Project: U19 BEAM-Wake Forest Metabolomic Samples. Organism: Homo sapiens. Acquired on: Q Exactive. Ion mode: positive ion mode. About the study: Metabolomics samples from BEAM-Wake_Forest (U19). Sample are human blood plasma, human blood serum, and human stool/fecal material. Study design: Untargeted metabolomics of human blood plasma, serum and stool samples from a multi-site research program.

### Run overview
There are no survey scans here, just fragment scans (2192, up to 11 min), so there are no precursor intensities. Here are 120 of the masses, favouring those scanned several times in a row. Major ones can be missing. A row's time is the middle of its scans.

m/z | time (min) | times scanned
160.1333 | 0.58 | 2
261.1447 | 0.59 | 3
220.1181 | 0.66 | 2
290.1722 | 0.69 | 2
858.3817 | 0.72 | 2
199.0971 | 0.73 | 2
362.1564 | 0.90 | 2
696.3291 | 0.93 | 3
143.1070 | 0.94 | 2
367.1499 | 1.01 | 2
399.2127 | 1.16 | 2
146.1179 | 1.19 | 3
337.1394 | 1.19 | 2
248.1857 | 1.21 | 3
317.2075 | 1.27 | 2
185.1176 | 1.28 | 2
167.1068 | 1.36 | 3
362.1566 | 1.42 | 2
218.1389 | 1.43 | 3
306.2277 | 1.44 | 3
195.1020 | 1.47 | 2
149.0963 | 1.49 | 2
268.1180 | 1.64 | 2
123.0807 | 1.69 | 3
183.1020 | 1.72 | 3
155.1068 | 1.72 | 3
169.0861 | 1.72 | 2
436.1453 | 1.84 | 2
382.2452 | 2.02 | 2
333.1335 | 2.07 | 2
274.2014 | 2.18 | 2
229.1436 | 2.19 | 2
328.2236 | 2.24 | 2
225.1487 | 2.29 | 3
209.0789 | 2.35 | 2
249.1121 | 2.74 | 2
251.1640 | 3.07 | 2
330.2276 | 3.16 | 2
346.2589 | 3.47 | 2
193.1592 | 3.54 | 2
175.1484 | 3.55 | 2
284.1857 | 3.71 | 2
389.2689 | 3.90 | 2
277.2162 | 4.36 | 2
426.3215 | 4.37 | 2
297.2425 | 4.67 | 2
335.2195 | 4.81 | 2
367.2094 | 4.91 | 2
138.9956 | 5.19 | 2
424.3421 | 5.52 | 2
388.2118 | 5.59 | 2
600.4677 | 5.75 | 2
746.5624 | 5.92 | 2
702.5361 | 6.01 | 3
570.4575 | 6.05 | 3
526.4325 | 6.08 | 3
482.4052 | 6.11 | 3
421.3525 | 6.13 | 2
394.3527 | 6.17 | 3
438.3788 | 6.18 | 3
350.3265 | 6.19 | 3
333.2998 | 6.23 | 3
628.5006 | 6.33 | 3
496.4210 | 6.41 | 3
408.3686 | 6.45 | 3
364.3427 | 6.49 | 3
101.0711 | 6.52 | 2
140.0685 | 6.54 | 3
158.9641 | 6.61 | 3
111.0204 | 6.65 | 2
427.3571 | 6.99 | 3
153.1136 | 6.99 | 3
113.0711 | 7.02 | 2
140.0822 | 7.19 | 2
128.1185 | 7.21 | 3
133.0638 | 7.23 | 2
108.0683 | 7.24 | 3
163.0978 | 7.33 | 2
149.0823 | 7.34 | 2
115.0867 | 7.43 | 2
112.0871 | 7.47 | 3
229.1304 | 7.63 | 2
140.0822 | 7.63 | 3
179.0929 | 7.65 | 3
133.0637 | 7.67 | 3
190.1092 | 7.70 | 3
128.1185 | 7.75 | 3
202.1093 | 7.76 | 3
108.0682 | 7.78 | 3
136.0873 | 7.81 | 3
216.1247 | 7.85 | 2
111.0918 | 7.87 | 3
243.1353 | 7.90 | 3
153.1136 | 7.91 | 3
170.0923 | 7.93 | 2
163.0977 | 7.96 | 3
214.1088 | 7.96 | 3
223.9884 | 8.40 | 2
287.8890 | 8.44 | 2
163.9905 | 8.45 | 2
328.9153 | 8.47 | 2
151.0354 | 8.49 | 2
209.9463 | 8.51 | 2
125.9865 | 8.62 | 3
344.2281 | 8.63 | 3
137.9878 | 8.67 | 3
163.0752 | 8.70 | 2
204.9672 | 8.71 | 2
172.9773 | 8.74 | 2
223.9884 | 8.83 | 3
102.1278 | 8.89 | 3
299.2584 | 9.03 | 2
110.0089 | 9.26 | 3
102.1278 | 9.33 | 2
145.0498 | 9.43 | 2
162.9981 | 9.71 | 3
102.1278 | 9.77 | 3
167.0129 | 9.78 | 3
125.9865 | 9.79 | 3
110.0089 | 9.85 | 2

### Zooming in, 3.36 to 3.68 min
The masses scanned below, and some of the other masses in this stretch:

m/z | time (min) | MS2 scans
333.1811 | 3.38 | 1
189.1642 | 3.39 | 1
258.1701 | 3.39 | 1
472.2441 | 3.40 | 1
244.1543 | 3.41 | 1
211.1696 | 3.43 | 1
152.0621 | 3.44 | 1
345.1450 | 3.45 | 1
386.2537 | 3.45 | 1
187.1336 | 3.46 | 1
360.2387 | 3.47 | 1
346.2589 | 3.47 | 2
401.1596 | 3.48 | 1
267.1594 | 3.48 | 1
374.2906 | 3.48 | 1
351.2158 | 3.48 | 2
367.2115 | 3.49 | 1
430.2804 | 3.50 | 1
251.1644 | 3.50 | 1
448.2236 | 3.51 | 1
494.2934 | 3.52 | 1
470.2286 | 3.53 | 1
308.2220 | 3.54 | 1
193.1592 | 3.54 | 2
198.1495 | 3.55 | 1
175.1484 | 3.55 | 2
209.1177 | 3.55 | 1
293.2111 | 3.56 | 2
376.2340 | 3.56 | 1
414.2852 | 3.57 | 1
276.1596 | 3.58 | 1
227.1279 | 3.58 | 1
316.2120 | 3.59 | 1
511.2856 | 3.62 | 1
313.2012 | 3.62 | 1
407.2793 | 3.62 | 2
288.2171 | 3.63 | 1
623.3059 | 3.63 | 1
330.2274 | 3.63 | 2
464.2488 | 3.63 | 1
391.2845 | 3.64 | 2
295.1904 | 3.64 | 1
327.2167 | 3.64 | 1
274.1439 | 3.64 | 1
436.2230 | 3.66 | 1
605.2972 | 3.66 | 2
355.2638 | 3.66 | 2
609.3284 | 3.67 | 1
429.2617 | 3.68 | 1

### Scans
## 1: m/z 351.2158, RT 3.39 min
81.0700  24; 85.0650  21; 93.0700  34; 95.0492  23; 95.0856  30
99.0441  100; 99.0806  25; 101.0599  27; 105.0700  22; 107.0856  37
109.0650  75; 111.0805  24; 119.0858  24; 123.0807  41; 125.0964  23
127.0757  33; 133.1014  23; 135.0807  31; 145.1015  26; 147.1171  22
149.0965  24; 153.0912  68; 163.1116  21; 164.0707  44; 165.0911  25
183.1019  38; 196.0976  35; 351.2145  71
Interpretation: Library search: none. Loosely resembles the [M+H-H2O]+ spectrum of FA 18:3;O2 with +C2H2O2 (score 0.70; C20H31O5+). Tentative formulas, best first: C20H31O5+, score 0.23. Low-mass fragments fit 153.0912 C9H13O2+, 123.0807 C8H11O+, 109.0650 C7H9O+, 107.0856 C8H11+, 99.0441 C5H7O2+.

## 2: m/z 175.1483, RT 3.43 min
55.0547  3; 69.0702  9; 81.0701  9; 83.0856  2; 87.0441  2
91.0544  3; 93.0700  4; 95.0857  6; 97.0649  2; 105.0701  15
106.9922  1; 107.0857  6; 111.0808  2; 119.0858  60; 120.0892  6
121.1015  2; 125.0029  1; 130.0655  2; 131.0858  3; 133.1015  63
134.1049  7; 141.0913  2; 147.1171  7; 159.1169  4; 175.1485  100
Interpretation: Ion formula C13H19+; adduct and structure open.
Structure candidates for C13H20O [M+H-H2O]+, most likely first: 2,5,5-trimethyl-1,3,6,7-tetrahydronaphthalen-2-ol, CC1(O)CC=C2C(=CCCC2(C)C)C1, p=12%; CC1=CC2=CC(O)CC(C)(C)C2CC1 (in silico), p=3%; other, p=85%

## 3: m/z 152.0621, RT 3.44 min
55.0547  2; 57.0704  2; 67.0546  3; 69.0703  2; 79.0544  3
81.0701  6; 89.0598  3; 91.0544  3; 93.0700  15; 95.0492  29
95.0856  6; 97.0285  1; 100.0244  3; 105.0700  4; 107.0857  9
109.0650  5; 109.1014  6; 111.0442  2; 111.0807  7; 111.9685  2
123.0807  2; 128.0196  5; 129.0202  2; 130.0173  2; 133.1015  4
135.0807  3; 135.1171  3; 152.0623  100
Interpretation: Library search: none. Formula: undetermined. Low-mass fragments fit 89.0598 C4H9O2+.

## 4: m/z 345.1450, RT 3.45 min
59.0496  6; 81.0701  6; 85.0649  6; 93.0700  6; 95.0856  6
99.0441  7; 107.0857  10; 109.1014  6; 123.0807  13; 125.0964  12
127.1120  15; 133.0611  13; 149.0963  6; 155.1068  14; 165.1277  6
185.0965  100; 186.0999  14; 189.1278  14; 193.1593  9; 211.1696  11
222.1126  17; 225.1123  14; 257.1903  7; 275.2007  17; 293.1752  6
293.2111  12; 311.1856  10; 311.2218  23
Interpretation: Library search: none. Tentative formulas, best first: C18H21N2O5+, score 0.73. Top candidate: [M+H]+ of C18H20N2O5. Low-mass fragments fit 155.1068 C9H15O2+, 127.1120 C8H15O+, 125.0964 C8H13O+, 123.0807 C8H11O+, 107.0857 C8H11+.

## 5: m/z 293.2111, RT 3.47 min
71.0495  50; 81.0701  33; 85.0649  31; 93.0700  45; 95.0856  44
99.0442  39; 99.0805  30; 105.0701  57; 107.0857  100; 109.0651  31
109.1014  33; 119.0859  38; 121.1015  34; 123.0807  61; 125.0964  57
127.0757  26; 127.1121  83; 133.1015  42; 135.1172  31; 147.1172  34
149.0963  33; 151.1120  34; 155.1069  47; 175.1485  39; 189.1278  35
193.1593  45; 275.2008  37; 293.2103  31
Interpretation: Ion formula C18H29O3+; adduct and structure open.

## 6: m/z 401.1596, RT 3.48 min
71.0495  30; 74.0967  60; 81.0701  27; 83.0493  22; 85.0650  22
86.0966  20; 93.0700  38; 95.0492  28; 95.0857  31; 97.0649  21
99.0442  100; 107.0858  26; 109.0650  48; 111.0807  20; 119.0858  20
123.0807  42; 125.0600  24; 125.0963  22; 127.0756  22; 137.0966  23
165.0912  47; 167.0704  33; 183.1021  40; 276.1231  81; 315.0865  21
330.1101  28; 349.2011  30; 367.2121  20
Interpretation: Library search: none. Formula: undetermined. Low-mass fragments fit 165.0912 C10H13O2+, 123.0807 C8H11O+, 109.0650 C7H9O+, 99.0442 C5H7O2+, 74.0967 C4H12N+.

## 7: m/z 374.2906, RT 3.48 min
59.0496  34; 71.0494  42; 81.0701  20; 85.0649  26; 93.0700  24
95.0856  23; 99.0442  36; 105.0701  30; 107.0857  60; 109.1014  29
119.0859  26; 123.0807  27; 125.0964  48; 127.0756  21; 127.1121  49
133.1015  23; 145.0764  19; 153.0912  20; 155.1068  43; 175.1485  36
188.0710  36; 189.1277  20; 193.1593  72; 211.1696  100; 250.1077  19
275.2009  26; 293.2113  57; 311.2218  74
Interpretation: Ion formula C20H40NO5+; adduct and structure open. This scan alone may not settle the call.

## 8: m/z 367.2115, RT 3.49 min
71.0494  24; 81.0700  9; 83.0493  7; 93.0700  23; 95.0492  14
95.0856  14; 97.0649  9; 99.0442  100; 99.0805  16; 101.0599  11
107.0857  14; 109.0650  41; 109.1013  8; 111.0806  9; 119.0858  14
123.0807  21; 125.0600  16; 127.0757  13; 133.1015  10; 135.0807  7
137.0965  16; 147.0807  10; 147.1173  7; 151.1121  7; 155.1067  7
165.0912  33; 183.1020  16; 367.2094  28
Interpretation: Best ion formula, uncertain: C20H31O6+.

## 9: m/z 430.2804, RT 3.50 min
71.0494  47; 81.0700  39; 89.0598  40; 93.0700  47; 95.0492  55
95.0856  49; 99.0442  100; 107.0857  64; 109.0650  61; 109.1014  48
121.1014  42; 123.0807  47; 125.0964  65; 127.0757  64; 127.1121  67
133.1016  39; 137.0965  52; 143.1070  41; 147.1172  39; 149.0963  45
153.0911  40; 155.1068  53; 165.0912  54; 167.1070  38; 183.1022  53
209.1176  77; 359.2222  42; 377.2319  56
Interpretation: C22H40NO7+; most likely C22H36O7 as [M+NH4]+. No structure assigned.

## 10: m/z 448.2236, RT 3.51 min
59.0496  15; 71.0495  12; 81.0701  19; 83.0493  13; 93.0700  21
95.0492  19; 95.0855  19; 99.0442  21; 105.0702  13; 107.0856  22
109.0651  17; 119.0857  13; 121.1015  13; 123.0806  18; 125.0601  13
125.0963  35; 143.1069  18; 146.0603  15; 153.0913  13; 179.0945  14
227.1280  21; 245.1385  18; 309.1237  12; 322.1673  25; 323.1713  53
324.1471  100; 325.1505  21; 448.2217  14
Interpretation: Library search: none. Formula: undetermined. Low-mass fragments fit 125.0963 C8H13O+, 107.0856 C8H11+, 99.0442 C5H7O2+, 95.0492 C6H7O+, 93.0700 C7H9+.

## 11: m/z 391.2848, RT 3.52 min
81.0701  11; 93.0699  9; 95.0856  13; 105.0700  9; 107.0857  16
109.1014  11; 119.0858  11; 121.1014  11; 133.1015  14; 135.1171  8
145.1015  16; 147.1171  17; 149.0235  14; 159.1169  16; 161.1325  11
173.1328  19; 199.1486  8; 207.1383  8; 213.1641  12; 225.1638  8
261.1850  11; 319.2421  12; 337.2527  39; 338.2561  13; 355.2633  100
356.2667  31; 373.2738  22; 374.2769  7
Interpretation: [M+H-H2O]+, C24H40O5, CC(CCC(=O)O)C1CCC2C3C(O)CC4CC(O)CCC4(C)C3CC(O)C12C, cholic acid [level 2] Could also be 3a,4b,7a-trihydroxy-5b-cholanoic acid (CC(CCC(=O)O)C1CCC2C3C(O)CC4C(O)C(O)CCC4(C)C3CCC12C).

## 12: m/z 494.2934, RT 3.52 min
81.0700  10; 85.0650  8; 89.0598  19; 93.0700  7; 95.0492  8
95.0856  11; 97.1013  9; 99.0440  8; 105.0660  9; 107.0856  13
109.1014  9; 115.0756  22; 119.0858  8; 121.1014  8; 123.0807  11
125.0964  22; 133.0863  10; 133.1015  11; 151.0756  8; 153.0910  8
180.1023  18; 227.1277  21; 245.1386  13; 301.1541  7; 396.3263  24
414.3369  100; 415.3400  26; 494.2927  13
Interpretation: Best ion formula, uncertain: C27H44NO5S+.

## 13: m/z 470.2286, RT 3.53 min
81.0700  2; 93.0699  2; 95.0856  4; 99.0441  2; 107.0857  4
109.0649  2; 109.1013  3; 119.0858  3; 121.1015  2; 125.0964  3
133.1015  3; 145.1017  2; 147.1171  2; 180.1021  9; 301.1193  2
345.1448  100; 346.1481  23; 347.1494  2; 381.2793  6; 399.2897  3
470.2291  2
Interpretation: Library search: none. Tentative formulas, best first: C25H32N3O6+, score 0.33.

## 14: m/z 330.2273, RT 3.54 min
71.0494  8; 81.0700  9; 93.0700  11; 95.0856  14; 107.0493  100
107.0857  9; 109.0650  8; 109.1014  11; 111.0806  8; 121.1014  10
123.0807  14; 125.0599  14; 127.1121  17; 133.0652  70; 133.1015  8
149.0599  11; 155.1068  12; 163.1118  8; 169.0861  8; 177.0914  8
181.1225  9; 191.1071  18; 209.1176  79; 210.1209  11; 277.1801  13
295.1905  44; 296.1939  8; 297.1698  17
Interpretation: C17H32NO5+; most likely C17H28O5 as [M+NH4]+. No structure assigned. This scan alone may not settle the call.

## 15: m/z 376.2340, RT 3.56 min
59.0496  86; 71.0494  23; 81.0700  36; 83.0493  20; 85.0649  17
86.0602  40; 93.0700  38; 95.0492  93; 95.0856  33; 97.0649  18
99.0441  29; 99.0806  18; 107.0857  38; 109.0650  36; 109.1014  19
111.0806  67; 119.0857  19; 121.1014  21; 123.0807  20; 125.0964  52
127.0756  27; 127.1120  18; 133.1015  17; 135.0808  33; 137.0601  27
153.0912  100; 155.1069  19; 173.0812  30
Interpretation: Best ion formula, uncertain: C18H34NO7+. This scan alone may not settle the call.

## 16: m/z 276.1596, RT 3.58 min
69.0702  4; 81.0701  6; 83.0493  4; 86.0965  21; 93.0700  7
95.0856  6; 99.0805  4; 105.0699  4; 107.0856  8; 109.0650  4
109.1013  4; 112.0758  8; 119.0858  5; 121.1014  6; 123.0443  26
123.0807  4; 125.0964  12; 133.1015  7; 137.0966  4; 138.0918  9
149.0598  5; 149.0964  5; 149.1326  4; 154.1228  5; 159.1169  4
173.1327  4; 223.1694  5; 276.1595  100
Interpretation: C16H22NO3+; most likely C16H21NO3 as [M+H]+. No structure assigned. This scan alone may not settle the call.
Structure candidates for C16H21NO3 [M+H]+, most likely first: O=C(C=CCCc1ccc(O)c(O)c1)N1CCCCC1 (in silico), p=13%; other, p=87%

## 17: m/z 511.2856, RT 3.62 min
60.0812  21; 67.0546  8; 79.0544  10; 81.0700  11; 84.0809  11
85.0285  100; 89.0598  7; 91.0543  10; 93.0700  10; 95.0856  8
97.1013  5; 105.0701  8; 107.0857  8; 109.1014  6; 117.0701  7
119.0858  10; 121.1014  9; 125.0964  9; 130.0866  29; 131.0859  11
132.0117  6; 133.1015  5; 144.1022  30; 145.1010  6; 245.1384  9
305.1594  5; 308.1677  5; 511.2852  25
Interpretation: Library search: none. Tentative formulas, best first: C22H43N2O11+, score 0.36. Low-mass fragments fit 144.1022 C7H14NO2+, 130.0866 C6H12NO2+, 85.0285 C4H5O2+, 84.0809 C5H10N+, 60.0812 C3H10N+.

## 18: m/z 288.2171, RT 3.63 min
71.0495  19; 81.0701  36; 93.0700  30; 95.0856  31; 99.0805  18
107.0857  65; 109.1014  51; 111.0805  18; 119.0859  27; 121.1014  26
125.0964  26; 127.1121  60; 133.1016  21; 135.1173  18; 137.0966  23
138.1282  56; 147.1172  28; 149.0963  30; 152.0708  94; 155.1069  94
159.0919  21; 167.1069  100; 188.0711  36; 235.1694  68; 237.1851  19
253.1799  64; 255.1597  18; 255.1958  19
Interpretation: Ion formula C15H30NO4+; adduct and structure open.

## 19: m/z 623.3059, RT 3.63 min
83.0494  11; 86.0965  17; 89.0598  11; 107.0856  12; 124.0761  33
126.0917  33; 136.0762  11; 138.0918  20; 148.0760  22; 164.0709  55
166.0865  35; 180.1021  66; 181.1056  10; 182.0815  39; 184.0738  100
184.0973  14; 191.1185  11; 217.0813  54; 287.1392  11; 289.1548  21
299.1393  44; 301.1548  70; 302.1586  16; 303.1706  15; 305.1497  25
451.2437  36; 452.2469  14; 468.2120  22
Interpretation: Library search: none. Formula: undetermined. Low-mass fragments fit 166.0865 C9H12NO2+, 138.0918 C8H12NO+, 126.0917 C7H12NO+, 124.0761 C7H10NO+, 86.0965 C5H12N+.

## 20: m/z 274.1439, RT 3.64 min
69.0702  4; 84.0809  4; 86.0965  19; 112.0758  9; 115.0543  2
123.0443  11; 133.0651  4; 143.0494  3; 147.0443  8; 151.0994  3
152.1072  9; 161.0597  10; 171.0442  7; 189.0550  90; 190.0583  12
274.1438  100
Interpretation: Tentatively O=C(C=CC=Cc1ccc(O)c(O)c1)N1CCCCC1 (C16H19NO3, [M+H]+). Class: Piperidines.
Structure candidates for C16H19NO3 [M+H]+, most likely first: O=C(C=CC=Cc1ccc(O)c(O)c1)N1CCCCC1, p=66%; other, p=34%

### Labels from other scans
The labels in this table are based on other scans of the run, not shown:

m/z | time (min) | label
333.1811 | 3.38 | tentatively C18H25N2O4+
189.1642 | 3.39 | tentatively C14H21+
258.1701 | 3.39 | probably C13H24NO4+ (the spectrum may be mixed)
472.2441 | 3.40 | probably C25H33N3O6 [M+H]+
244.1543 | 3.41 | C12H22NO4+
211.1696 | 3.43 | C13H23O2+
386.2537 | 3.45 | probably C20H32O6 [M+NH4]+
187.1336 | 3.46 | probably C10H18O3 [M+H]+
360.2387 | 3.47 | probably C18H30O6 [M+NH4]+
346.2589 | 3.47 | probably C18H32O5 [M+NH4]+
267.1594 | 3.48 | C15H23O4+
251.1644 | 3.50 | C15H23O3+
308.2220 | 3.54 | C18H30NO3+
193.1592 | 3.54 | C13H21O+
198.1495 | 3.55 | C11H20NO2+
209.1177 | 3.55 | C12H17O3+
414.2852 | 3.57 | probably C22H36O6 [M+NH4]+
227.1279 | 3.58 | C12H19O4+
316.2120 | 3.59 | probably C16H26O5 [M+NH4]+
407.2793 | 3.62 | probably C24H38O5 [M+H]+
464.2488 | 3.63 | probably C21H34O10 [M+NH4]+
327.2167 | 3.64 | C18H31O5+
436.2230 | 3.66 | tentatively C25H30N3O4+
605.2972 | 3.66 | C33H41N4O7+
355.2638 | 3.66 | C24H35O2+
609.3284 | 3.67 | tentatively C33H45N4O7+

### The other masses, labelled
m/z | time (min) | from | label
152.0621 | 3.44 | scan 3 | unknown
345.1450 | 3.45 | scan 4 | unknown
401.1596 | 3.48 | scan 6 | unknown
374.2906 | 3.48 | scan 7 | probably C20H40NO5+
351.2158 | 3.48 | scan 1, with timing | probably [M+H-H2O]+ of the molecule that gives 386.2537 (C20H32O6)
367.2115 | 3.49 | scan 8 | tentatively C20H31O6+
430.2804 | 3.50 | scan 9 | probably C22H36O7 [M+NH4]+
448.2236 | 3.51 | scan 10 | unknown
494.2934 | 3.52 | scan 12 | tentatively C27H44NO5S+
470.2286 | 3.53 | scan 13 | unknown
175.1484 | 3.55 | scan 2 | C13H19+
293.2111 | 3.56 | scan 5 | C18H29O3+
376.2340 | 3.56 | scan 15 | tentatively C18H34NO7+
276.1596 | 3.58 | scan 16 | probably C16H21NO3 [M+H]+
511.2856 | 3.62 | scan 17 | unknown
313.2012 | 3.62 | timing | probably [M+H]+ of the molecule that gives 330.2274 (C17H28O5)
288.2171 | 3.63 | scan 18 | C15H30NO4+
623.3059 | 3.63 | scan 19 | unknown
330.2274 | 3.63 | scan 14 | probably C17H28O5 [M+NH4]+
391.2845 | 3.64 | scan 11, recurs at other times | putatively cholic acid or an isomer, C24H40O5 [M+H-H2O]+ (perhaps background, or a peak's tail)
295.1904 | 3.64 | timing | probably [M+H-H2O]+ of the molecule that gives 330.2274 (C17H28O5)
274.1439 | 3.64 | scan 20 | tentatively O=C(C=CC=Cc1ccc(O)c(O)c1)N1CCCCC1, C16H19NO3 [M+H]+
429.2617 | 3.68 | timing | probably [M+Na]+ of the molecule that gives 407.2793 (C24H38O5)

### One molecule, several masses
- At 3.45 min, 2 masses probably come from one molecule, C20H32O6: 386.2537 [M+NH4]+ and 351.2158 [M+H-H2O]+.
- At 3.62 min, 2 masses probably come from one molecule, C24H38O5: 407.2793 [M+H]+ and 429.2617 [M+Na]+.
- At 3.63 min, 3 masses probably come from one molecule, C17H28O5: 330.2274 [M+NH4]+, 313.2012 [M+H]+ and 295.1904 [M+H-H2O]+.